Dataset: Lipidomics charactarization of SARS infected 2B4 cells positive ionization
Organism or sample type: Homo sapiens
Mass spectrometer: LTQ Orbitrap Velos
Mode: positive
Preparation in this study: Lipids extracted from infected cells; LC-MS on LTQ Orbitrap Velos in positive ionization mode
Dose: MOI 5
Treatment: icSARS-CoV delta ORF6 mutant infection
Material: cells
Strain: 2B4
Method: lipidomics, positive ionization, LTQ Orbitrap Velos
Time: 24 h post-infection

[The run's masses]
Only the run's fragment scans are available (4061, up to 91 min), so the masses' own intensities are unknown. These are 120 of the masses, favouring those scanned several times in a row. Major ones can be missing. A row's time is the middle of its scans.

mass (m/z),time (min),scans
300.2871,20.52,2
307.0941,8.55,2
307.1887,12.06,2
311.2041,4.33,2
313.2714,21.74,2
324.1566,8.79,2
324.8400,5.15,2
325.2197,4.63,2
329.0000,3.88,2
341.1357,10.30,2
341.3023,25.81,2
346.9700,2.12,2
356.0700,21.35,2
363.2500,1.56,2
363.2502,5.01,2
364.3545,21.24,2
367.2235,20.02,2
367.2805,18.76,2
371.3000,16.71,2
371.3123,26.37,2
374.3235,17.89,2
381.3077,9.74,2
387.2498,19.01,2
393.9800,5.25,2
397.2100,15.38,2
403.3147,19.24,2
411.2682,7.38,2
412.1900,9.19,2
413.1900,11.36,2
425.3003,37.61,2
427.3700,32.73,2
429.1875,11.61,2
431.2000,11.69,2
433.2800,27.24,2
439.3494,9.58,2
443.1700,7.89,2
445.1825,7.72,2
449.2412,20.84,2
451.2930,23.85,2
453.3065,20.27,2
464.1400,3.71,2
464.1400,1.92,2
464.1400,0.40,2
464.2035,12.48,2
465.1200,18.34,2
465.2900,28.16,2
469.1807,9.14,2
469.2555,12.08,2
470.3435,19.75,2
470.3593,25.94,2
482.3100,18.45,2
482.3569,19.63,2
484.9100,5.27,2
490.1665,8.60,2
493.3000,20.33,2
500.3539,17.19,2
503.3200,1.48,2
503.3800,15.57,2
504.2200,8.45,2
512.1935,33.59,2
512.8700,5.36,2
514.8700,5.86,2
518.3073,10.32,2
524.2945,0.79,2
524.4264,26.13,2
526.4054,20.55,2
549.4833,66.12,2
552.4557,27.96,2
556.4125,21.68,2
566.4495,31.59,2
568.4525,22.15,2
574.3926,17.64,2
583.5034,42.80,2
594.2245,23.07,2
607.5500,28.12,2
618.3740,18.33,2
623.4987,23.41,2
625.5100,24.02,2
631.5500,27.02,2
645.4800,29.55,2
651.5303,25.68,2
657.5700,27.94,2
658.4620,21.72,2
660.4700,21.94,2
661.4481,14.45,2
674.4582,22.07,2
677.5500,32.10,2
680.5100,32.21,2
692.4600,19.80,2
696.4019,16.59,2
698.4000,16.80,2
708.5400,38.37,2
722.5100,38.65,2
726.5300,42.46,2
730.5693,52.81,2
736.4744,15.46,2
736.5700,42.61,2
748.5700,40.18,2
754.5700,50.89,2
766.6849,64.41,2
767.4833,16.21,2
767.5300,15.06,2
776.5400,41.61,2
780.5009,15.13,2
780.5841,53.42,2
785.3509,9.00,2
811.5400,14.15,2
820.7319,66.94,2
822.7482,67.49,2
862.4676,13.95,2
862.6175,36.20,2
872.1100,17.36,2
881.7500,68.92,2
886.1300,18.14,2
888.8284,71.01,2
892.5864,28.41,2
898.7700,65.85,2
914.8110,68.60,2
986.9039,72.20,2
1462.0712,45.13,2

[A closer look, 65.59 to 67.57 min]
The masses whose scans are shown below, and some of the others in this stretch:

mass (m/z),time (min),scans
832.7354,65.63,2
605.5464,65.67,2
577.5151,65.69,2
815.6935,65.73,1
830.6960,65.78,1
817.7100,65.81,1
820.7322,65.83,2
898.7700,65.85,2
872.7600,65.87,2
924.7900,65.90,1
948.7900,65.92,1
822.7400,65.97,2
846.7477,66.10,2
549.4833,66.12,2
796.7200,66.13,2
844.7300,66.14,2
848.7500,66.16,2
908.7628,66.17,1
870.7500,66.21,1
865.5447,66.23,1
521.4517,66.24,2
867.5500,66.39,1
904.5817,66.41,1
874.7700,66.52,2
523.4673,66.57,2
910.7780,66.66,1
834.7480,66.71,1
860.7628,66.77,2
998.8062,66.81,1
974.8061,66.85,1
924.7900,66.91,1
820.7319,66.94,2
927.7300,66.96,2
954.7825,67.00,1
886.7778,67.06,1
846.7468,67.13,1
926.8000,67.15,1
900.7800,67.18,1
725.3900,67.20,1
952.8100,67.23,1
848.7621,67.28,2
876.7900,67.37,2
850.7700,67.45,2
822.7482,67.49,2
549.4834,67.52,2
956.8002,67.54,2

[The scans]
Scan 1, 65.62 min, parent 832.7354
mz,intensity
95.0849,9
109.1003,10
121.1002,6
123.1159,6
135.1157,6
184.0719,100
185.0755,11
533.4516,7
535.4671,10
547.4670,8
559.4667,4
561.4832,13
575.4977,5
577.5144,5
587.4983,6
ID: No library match. No formula scored well. Fragments with one fitting formula: 135.1157 C10H15+, 123.1159 C9H15+, 121.1002 C9H13+, 109.1003 C8H13+, 95.0849 C7H11+.

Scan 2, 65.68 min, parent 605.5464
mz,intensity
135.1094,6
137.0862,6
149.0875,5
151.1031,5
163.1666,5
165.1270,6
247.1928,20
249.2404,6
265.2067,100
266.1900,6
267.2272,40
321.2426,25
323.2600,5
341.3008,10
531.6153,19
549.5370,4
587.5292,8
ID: Tentative composition C39H73O4+. This scan alone may not settle the call.

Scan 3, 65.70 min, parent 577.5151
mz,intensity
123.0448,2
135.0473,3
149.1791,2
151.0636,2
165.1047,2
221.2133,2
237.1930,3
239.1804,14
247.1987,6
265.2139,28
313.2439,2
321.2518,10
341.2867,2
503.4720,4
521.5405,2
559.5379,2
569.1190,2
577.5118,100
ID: Tentative composition C37H69O4+.

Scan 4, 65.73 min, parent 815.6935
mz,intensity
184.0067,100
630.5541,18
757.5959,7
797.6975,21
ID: Tentative composition C47H96N2O6P+. This scan alone may not settle the call.

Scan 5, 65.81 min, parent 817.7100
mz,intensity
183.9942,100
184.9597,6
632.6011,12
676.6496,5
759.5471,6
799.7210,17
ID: Tentative composition C47H98N2O6P+.

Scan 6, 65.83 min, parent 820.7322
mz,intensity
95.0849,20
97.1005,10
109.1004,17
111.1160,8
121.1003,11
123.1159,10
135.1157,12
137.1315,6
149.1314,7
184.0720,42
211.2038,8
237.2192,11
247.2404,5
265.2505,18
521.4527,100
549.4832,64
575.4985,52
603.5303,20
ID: Lipid: TG 48:2 (C51H94O6, [M+NH4]+).
Peak formulas, by exact mass: 95.0849 C7H11+; 97.1005 C7H13+; 109.1004 C8H13+; 111.1160 C8H15+; 121.1003 C9H13+; 123.1159 C9H15+; 135.1157 C10H15+; 137.1315 C10H17+; 149.1314 C11H17+; 211.2038 C14H27O+; 237.2192 C16H29O+; 247.2404 C18H31+; 265.2505 C18H33O+; 521.4527 C33H61O4+; 549.4832 C35H65O4+; 575.4985 C37H67O4+; 603.5303 C39H71O4+

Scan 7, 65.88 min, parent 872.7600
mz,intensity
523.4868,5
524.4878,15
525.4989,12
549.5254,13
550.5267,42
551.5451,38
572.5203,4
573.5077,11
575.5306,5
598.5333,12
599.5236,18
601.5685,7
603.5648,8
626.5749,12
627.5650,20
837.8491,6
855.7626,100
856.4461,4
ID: Tentative composition C55H102NO6+. This scan alone may not settle the call.
Peak formulas, by exact mass: 525.4989 C37H65O+; 572.5203 C34H70NO5+; 573.5077 C37H67NO3+•; 599.5236 C39H69NO3+•; 603.5648 C40H75O3+; 627.5650 C42H75O3+; 855.7626 C55H101NO5+•

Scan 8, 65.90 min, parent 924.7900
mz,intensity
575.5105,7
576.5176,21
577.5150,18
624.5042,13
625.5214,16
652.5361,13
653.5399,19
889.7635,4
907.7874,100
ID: Tentative composition C59H106NO6+. This scan alone may not settle the call.

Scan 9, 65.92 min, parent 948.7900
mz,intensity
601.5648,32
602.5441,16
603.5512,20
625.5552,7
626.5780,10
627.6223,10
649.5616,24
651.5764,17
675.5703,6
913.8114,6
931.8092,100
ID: Tentative composition C61H106NO6+.
Peak formulas, by exact mass: 601.5648 C44H73+; 603.5512 C36H75O6+; 627.6223 C40H83O4+; 649.5616 C40H75NO5+•

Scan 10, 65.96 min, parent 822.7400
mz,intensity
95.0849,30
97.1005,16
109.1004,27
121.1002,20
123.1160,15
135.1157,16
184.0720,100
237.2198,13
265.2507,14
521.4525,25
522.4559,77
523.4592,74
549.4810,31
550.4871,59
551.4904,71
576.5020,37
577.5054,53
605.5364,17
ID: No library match. No formula scored well. Fragments with one fitting formula: 135.1157 C10H15+, 123.1160 C9H15+, 121.1002 C9H13+, 109.1004 C8H13+, 97.1005 C7H13+, 95.0849 C7H11+.

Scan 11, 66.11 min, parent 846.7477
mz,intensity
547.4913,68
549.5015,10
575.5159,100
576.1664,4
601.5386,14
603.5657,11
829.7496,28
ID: Composition C53H100NO6+; not identified further. This scan alone may not settle the call.

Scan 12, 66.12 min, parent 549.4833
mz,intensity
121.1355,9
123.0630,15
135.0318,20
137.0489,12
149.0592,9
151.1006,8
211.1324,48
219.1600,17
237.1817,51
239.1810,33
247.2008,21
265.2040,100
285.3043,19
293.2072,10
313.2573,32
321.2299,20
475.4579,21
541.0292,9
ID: Composition C35H65O4+; not identified further. This scan alone may not settle the call.

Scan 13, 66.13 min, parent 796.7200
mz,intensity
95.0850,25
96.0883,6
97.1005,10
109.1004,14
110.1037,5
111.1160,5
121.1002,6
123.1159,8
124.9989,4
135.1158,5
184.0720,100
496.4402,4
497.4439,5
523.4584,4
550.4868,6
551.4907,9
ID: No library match. No formula scored well. Fragments with one fitting formula: 135.1158 C10H15+, 123.1159 C9H15+, 121.1002 C9H13+, 109.1004 C8H13+, 97.1005 C7H13+, 95.0850 C7H11+.

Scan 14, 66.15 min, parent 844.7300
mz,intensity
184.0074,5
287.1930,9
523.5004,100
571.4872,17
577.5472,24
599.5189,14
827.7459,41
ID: Tentative composition C53H98NO6+. This scan alone may not settle the call.

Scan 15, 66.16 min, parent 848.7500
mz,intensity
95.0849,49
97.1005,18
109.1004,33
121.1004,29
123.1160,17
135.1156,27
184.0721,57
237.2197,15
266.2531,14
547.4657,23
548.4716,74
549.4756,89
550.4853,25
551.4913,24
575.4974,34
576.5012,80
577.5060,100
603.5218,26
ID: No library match. No formula scored well. Fragments with one fitting formula: 135.1156 C10H15+, 123.1160 C9H15+, 121.1004 C9H13+, 109.1004 C8H13+, 97.1005 C7H13+, 95.0849 C7H11+.

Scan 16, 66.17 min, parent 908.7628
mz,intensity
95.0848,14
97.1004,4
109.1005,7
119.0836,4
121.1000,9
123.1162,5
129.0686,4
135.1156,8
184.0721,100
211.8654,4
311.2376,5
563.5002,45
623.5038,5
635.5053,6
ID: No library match. No formula scored well. Fragments with one fitting formula: 135.1156 C10H15+, 123.1162 C9H15+, 121.1000 C9H13+, 109.1005 C8H13+, 95.0848 C7H11+.

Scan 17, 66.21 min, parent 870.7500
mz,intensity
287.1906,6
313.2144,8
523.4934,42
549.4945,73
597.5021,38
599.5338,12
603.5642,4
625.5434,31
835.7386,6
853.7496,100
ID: Tentative composition C55H100NO6+. This scan alone may not settle the call.

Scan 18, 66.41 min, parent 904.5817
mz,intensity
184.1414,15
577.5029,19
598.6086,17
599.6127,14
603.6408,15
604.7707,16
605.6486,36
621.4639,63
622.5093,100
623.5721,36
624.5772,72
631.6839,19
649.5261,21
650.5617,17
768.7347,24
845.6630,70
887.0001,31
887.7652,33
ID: Tentative composition C47H87NO13P+. This scan alone may not settle the call.

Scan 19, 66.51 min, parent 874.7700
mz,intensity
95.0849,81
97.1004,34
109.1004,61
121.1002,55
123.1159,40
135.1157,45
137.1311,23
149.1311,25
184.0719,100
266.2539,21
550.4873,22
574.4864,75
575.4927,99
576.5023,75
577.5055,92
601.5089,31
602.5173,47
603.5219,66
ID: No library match. No formula scored well. Fragments with one fitting formula: 149.1311 C11H17+, 137.1311 C10H17+, 135.1157 C10H15+, 123.1159 C9H15+, 121.1002 C9H13+, 109.1004 C8H13+, 97.1004 C7H13+, 95.0849 C7H11+.

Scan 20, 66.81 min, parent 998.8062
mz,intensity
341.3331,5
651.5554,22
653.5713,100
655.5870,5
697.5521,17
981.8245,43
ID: Composition C65H108NO6+; not identified further. Class: Glycerolipids. This scan alone may not settle the call.
Peak formulas, by exact mass: 651.5554 C43H73NO3+•; 653.5713 C43H75NO3+•; 697.5521 C48H73O3+

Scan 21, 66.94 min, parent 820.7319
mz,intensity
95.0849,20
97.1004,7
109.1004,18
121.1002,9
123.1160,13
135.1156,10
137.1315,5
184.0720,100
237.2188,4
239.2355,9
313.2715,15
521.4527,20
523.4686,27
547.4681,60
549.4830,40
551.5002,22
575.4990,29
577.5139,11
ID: triacylglycerol; TG 48:2; C51H94O6; [M+NH4]+.
Peak formulas, by exact mass: 95.0849 C7H11+; 97.1004 C7H13+; 109.1004 C8H13+; 121.1002 C9H13+; 123.1160 C9H15+; 135.1156 C10H15+; 137.1315 C10H17+; 237.2188 C16H29O+; 239.2355 C16H31O+; 313.2715 C19H37O3+; 521.4527 C33H61O4+; 523.4686 C33H63O4+; 547.4681 C35H63O4+; 549.4830 C35H65O4+; 551.5002 C35H67O4+; 575.4990 C37H67O4+; 577.5139 C37H69O4+

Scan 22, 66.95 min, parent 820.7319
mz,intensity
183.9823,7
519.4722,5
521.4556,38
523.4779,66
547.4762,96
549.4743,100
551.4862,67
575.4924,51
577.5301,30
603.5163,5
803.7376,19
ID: Composition C51H98NO6+; not identified further.

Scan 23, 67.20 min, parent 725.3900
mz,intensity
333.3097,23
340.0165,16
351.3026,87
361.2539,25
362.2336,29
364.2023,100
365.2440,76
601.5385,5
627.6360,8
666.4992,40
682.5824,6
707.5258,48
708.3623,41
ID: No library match. Tentative formulas, best first: C35H57N4O12+ 0.19. Precursor loses NH3 to 708.3623.

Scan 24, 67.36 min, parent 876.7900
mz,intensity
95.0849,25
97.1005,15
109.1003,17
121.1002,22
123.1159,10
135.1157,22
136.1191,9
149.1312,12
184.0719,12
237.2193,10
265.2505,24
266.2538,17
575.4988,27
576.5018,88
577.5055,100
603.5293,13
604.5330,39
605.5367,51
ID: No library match. No formula scored well. Fragments with one fitting formula: 149.1312 C11H17+, 135.1157 C10H15+, 123.1159 C9H15+, 121.1002 C9H13+, 109.1003 C8H13+, 97.1005 C7H13+, 95.0849 C7H11+.

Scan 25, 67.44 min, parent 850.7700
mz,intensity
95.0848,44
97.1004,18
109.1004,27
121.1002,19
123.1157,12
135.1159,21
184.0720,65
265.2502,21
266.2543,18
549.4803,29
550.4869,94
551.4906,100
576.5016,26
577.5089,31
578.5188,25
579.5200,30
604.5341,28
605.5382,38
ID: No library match. No formula scored well. Fragments with one fitting formula: 135.1159 C10H15+, 123.1157 C9H15+, 121.1002 C9H13+, 109.1004 C8H13+, 97.1004 C7H13+, 95.0848 C7H11+.

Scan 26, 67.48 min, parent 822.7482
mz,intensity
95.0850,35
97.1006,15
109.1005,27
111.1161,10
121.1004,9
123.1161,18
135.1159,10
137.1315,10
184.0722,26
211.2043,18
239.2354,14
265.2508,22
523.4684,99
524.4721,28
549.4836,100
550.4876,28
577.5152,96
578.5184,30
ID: triacylglycerol; TG 48:1; C51H96O6; [M+NH4]+.
Peak formulas, by exact mass: 95.0850 C7H11+; 97.1006 C7H13+; 109.1005 C8H13+; 111.1161 C8H15+; 121.1004 C9H13+; 123.1161 C9H15+; 135.1159 C10H15+; 137.1315 C10H17+; 211.2043 C14H27O+; 239.2354 C16H31O+; 265.2508 C18H33O+; 523.4684 C33H63O4+; 549.4836 C35H65O4+; 577.5152 C37H69O4+

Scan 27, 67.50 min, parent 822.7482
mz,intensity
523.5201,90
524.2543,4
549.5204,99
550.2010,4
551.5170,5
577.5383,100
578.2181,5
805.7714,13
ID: Composition C51H100NO6+; not identified further. Class: Glycerolipids. This scan alone may not settle the call.
Peak formulas, by exact mass: 549.5204 C36H69O3+

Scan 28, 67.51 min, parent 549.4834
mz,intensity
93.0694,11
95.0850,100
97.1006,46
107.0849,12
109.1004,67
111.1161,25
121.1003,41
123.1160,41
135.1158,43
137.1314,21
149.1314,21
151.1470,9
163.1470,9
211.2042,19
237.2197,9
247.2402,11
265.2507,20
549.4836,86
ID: Composition C35H65O4+; not identified further. Class: Glycerolipids.
Peak formulas, by exact mass: 93.0694 C7H9+; 95.0850 C7H11+; 97.1006 C7H13+; 107.0849 C8H11+; 109.1004 C8H13+; 111.1161 C8H15+; 121.1003 C9H13+; 123.1160 C9H15+; 135.1158 C10H15+; 137.1314 C10H17+; 149.1314 C11H17+; 151.1470 C11H19+; 163.1470 C12H19+; 211.2042 C14H27O+; 237.2197 C16H29O+; 247.2402 C18H31+; 265.2507 C18H33O+; 549.4836 precursor

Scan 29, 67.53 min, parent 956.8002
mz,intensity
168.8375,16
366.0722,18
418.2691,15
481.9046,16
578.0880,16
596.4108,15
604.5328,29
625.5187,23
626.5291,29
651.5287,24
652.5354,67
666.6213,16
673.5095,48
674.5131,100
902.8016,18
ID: Tentative composition C63H106NO5+. This scan alone may not settle the call.

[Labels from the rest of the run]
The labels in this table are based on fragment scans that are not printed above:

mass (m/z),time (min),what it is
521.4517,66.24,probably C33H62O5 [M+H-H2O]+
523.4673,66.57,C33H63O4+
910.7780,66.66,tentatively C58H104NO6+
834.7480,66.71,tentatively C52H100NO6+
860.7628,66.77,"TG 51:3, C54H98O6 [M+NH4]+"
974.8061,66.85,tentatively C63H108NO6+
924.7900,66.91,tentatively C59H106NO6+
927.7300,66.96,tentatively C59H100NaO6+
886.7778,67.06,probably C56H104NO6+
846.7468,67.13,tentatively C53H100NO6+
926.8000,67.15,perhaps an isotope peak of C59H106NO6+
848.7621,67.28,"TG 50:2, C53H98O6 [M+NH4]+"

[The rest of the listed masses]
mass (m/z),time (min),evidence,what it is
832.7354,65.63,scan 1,no label
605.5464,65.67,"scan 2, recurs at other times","tentatively C39H73O4+ (perhaps background, or a peak's tail)"
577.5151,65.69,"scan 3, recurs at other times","tentatively C37H69O4+ (perhaps background, or a peak's tail)"
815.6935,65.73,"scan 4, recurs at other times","tentatively C47H96N2O6P+ (perhaps background, or a peak's tail)"
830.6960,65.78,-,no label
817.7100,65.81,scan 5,tentatively C47H98N2O6P+
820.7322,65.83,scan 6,"TG 48:2, C51H94O6 [M+NH4]+"
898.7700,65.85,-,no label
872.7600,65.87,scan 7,tentatively C55H102NO6+
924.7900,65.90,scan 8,tentatively C59H106NO6+
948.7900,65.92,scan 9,tentatively C61H106NO6+
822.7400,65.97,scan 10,no label
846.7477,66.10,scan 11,probably C53H100NO6+
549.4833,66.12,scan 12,probably C35H65O4+
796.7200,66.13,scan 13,no label
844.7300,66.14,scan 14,tentatively C53H98NO6+
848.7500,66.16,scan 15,no label
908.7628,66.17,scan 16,no label
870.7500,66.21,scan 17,tentatively C55H100NO6+
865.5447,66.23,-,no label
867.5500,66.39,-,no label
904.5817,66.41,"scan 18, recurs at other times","tentatively C47H87NO13P+ (perhaps background, or a peak's tail)"
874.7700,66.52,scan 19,no label
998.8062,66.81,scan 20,probably C65H108NO6+
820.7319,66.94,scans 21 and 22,"TG 48:2, C51H94O6 [M+NH4]+"
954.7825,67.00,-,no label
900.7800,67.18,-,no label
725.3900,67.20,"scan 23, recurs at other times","no label (perhaps background, or a peak's tail)"
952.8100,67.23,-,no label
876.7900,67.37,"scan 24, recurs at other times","no label (perhaps background, or a peak's tail)"
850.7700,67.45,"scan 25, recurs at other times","no label (perhaps background, or a peak's tail)"
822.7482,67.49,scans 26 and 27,"TG 48:1, C51H96O6 [M+NH4]+"
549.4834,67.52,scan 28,C35H65O4+
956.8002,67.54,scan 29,tentatively C63H106NO5+